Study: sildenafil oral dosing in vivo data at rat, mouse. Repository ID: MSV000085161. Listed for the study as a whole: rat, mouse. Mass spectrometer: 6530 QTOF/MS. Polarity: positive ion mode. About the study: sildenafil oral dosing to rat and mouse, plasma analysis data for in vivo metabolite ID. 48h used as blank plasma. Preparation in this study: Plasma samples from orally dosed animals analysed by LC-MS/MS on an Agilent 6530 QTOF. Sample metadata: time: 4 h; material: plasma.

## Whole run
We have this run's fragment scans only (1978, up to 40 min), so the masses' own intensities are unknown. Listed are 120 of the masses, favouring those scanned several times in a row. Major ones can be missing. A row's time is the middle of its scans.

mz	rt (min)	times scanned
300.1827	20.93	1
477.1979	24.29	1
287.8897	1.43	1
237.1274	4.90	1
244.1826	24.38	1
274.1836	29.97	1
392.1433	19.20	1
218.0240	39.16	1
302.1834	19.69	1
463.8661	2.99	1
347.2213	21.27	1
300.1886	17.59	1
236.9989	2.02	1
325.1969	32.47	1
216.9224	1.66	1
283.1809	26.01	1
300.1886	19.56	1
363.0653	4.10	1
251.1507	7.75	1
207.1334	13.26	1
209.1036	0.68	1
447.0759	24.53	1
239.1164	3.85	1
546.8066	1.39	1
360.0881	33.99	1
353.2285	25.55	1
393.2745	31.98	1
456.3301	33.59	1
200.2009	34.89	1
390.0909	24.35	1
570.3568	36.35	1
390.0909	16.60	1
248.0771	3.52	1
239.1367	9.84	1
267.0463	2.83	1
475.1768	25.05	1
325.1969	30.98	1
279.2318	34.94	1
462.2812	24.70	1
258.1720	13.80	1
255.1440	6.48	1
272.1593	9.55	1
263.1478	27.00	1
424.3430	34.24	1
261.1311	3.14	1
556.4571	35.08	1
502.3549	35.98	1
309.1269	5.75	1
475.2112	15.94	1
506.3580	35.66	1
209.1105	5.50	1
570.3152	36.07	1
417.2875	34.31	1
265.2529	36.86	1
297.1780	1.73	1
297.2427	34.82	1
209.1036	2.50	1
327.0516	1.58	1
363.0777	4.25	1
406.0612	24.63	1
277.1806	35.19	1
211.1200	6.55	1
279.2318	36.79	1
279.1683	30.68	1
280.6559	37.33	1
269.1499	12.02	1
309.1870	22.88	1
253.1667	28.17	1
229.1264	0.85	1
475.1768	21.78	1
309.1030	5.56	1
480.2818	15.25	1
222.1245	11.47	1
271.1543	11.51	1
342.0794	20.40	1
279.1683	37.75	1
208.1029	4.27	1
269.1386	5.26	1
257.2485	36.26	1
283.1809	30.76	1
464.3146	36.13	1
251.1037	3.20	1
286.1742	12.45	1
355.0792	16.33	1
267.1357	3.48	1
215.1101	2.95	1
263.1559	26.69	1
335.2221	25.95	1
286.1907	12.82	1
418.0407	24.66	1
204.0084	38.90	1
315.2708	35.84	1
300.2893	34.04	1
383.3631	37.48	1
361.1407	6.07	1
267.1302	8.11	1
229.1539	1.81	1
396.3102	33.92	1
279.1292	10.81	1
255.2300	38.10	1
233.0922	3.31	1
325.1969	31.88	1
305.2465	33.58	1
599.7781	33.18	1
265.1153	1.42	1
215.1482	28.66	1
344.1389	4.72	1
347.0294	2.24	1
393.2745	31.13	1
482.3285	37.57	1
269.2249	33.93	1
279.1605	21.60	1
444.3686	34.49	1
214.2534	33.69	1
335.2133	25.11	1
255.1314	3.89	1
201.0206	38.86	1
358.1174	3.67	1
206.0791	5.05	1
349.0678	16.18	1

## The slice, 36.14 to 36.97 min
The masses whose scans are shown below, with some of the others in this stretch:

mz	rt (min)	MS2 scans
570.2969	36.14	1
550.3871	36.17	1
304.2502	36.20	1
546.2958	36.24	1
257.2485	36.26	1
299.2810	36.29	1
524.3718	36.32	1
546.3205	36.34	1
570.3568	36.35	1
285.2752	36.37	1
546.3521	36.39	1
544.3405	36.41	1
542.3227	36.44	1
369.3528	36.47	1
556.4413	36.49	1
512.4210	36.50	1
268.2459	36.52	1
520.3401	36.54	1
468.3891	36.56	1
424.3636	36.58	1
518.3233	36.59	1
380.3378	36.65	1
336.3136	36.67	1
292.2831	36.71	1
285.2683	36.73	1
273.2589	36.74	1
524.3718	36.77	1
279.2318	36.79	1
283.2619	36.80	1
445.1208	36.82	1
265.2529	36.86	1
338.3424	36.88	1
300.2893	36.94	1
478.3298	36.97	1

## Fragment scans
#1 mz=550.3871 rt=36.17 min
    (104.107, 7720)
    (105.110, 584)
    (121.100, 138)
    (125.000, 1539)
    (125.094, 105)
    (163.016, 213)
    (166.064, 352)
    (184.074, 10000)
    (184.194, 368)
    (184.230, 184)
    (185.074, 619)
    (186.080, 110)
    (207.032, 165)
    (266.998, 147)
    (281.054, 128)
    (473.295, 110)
LPC 20:1, C28H56NO7P, [M+H]+; lysophosphatidylcholine by its class-specific fragments.
Peaks:
104.107 C5H14NO+
125.000 C2H6O4P+
184.074 C5H15NO4P+

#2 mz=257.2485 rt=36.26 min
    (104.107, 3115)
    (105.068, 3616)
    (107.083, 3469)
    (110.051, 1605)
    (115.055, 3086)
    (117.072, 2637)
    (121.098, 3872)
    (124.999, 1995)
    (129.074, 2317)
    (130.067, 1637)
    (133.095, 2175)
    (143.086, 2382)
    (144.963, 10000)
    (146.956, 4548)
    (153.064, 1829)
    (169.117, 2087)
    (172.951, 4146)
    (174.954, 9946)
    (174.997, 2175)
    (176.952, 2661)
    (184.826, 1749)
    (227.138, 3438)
No confident formula. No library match.

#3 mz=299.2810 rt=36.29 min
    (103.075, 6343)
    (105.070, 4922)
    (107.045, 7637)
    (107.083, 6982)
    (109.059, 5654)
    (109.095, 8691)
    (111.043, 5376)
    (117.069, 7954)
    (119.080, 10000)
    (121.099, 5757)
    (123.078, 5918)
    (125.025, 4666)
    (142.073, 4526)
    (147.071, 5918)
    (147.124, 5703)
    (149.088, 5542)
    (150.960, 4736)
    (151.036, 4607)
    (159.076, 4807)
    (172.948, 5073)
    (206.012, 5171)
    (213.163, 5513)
No confident formula. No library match.

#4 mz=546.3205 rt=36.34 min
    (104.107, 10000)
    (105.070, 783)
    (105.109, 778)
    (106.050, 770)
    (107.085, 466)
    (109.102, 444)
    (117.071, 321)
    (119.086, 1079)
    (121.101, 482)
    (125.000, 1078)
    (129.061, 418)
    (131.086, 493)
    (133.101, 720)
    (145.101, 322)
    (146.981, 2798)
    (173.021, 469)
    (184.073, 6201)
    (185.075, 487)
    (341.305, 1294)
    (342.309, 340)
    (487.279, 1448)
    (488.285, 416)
Small ions: 119.086 C9H11+, 105.070 C8H9+, 104.107 C5H14NO+. No confident formula. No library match.

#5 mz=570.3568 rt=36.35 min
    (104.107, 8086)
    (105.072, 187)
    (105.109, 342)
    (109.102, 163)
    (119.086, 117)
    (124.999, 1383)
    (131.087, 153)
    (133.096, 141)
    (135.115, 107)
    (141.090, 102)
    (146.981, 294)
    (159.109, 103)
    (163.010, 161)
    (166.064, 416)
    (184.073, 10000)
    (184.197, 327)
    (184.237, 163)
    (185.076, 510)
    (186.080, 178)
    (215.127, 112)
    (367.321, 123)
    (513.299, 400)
Likely formula C30H52NO7P ([M+H]+, ion C30H53NO7P+).
Peaks:
104.107 C5H14NO+
124.999 C2H6O4P+
166.064 C5H13NO3P+
184.073 C5H15NO4P+

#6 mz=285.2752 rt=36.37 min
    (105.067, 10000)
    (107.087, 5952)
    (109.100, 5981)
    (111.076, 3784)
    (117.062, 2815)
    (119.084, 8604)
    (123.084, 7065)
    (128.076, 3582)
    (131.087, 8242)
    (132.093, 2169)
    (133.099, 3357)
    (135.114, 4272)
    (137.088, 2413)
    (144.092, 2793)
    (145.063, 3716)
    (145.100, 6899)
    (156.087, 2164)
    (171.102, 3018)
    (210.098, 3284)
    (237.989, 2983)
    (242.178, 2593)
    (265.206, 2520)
No confident formula. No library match.

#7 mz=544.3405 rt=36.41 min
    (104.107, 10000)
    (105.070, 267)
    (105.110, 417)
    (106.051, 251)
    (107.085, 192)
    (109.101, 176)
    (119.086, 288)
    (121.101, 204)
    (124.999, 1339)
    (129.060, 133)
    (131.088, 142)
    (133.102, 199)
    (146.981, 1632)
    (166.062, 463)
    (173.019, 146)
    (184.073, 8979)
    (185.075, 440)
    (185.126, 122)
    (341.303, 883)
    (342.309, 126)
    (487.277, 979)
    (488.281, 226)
Likely the lipid LPC 20:4 (C28H50NO7P, [M+H]+).
Peaks:
104.107 C5H14NO+
124.999 C2H6O4P+
166.062 C5H13NO3P+
184.073 C5H15NO4P+

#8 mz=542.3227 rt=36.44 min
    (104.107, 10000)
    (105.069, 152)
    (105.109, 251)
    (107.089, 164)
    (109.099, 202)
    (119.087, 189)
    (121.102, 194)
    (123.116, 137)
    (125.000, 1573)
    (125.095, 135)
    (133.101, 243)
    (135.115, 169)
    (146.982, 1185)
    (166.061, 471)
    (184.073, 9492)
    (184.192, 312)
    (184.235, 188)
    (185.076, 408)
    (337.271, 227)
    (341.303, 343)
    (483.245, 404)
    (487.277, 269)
Likely the lipid LPC 20:5 (C28H48NO7P, [M+H]+).
Peaks:
104.107 C5H14NO+
125.000 C2H6O4P+
184.073 C5H15NO4P+

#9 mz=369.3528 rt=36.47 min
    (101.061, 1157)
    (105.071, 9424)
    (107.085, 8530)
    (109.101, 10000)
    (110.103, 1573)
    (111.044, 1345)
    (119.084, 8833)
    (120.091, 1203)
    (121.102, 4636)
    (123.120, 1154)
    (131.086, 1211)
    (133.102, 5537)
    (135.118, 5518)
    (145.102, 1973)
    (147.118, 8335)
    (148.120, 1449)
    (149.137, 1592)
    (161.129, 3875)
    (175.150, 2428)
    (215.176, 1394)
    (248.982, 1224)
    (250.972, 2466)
Small ions: 161.129 C7H17N2O2+, 145.102 C11H13+, 111.044 C6H7O2+. No confident formula. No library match.

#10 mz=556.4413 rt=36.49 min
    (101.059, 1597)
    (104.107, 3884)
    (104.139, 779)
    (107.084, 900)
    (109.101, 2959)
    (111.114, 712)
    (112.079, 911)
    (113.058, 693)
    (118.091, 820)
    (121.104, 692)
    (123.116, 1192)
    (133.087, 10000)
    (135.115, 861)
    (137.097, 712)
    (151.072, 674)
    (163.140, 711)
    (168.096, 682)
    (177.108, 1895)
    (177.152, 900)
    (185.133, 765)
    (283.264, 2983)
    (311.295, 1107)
Ion formula probably C28H62NO9+. This scan alone may not settle the call.
Peaks:
109.101 C8H13+
133.087 C6H13O3+
185.133 C14H17+
283.264 C18H35O2+

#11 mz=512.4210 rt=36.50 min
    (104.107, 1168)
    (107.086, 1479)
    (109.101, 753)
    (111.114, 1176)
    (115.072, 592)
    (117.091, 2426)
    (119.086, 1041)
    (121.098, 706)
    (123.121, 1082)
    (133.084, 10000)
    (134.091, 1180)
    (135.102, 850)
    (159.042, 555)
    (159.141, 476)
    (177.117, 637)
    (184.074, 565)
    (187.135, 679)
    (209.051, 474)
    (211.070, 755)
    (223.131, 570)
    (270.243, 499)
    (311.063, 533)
Small ions: 119.086 C9H11+, 117.091 C6H13O2+, 109.101 C8H13+, 107.086 C8H11+, 104.107 C5H14NO+. Formula candidates: C32H54N3O2+, score 0.23. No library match.

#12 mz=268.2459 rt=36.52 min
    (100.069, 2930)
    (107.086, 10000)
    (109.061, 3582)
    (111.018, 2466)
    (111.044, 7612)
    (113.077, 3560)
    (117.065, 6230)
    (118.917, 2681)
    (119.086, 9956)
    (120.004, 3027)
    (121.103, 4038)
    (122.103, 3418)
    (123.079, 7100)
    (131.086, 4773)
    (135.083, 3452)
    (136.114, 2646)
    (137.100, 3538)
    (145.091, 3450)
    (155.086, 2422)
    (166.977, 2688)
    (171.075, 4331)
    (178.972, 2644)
No confident formula. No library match.

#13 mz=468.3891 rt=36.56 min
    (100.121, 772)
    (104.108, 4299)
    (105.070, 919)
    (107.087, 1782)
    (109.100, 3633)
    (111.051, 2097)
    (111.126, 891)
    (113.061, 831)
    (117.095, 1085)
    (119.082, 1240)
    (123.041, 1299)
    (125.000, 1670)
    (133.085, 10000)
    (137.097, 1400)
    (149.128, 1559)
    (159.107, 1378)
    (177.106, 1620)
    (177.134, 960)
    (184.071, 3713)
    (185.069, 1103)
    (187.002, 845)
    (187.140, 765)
Small ions: 119.082 C4H11N2O2+, 105.070 C8H9+. No confident formula. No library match.

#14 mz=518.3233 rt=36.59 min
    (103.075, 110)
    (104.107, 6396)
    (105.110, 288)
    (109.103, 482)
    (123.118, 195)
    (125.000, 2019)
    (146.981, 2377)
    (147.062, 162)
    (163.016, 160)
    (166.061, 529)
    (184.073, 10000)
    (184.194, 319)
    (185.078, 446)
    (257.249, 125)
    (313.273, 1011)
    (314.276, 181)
Likely formula C26H48NO7P ([M+H]+, ion C26H49NO7P+). Class: Glycerophospholipids. This scan alone may not settle the call.
Peaks:
104.107 C5H14NO+
125.000 C2H6O4P+
184.073 C5H15NO4P+

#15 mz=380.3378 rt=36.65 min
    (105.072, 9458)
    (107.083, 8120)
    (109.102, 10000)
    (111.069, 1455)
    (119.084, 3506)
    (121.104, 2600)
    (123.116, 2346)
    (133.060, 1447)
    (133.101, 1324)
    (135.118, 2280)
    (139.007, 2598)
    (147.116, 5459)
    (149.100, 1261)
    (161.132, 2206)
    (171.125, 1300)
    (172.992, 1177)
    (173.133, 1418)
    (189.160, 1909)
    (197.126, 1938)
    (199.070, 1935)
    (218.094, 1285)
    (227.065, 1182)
Small ions: 173.133 C13H17+, 171.125 C7H15N4O+, 133.101 C10H13+. No confident formula. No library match.

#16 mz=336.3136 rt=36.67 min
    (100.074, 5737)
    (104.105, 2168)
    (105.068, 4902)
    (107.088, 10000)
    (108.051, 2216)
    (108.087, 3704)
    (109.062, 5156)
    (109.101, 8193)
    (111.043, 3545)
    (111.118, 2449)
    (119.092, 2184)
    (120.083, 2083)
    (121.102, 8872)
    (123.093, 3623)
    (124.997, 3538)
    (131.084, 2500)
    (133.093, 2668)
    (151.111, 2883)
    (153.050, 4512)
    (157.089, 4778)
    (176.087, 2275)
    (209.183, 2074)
No confident formula. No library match.

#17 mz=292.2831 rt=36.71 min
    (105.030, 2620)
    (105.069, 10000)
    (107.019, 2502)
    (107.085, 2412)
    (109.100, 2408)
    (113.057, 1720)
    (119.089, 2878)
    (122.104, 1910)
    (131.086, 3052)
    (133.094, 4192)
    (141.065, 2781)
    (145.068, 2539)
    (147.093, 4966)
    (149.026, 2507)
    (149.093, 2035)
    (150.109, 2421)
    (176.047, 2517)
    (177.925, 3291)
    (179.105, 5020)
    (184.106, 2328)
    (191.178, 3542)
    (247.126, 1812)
No confident formula. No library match.

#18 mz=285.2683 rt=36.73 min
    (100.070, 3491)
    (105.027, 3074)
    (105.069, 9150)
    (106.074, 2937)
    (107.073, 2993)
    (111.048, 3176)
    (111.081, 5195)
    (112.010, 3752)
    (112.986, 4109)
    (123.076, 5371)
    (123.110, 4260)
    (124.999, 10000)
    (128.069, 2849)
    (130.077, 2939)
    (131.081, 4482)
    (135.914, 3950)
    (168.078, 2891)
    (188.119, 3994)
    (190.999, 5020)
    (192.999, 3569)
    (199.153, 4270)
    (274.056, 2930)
No confident formula. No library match.

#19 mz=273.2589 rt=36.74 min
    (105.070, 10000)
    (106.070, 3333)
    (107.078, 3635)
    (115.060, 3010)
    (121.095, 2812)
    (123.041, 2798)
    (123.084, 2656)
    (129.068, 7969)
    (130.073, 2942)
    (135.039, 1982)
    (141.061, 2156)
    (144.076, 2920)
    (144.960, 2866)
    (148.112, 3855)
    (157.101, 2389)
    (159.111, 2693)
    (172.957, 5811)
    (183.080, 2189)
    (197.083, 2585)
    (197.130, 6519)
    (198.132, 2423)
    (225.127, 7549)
Small ions: 105.070 C8H9+. No confident formula. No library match.

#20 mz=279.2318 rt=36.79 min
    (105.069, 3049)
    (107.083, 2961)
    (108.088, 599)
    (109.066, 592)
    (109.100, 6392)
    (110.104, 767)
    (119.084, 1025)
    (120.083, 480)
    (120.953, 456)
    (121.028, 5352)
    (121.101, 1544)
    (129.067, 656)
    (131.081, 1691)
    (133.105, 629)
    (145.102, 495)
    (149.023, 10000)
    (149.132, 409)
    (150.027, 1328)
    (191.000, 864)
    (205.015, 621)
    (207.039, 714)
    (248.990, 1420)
Ion formula probably C18H31O2+. Much of the strong signal is not assigned to this ion.

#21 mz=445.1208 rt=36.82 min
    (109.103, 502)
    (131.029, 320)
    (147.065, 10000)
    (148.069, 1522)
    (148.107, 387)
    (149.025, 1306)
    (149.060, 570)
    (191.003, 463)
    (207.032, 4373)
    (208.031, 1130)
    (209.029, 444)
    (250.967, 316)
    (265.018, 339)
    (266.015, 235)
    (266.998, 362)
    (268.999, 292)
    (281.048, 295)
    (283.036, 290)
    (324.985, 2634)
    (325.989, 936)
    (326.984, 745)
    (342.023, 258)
Reads as siloxane background ion.

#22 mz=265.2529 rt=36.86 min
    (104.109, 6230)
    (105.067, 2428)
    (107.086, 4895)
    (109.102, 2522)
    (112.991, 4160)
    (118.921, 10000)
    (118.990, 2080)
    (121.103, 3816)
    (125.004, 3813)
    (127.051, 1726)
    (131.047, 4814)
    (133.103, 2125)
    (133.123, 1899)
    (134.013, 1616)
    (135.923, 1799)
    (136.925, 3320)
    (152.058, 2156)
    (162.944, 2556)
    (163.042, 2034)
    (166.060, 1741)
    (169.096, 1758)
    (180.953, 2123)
Ion formula probably C18H33O+. Another ion of the same compound would help confirm this. Much of the strong signal is not assigned to this ion.

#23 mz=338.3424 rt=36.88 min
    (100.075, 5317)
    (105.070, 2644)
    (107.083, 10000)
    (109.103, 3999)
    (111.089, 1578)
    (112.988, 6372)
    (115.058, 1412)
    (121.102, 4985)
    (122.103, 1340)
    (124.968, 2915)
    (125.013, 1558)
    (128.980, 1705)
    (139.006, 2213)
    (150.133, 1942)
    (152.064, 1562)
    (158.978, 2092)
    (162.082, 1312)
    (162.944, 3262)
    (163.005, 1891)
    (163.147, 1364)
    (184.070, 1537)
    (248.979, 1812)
Small ions: 121.102 C9H13+, 105.070 C8H9+. No confident formula. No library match.

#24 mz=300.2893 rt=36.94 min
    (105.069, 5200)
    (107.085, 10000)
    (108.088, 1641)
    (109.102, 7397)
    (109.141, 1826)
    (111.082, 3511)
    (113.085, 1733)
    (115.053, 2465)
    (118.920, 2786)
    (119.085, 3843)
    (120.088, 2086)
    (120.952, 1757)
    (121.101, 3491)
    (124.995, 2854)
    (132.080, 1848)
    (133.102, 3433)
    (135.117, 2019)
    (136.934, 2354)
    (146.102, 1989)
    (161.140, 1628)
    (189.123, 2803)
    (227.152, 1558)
Ion formula probably C18H38NO2+. This scan alone may not settle the call.

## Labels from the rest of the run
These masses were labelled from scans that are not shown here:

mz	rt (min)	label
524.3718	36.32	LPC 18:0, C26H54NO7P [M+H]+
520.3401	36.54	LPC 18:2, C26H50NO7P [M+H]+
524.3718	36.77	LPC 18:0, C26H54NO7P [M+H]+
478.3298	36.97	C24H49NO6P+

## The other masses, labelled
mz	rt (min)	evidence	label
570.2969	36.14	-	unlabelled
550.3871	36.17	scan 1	LPC 20:1, C28H56NO7P [M+H]+
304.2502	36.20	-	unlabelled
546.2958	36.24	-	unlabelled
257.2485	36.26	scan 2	unlabelled
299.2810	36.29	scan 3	unlabelled
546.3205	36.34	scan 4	unlabelled
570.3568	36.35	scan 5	probably C30H52NO7P [M+H]+
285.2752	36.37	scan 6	unlabelled
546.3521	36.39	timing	probably [M+Na]+ of the molecule that gives 524.3718 (LPC 18:0)
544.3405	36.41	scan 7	likely LPC 20:4, C28H50NO7P [M+H]+
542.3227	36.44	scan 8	likely LPC 20:5, C28H48NO7P [M+H]+
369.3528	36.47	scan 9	unlabelled
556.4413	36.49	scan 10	tentatively C28H62NO9+
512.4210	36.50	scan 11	unlabelled
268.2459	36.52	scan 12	unlabelled
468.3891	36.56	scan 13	unlabelled
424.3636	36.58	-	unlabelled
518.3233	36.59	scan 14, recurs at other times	probably C26H48NO7P [M+H]+ (perhaps background, or a peak's tail)
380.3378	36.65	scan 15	unlabelled
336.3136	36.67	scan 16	unlabelled
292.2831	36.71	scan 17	unlabelled
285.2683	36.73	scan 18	unlabelled
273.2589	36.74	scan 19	unlabelled
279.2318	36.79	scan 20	tentatively C18H31O2+ (the spectrum may be mixed)
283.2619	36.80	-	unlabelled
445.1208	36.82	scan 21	probably a siloxane background ion
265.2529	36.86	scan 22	tentatively C18H33O+ (the spectrum may be mixed)
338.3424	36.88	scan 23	unlabelled
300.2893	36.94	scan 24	tentatively C18H38NO2+

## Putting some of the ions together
- At 36.32 min, 2 masses probably come from one molecule, LPC 18:0 (C26H54NO7P): 524.3718 [M+H]+ and 546.3521 [M+Na]+.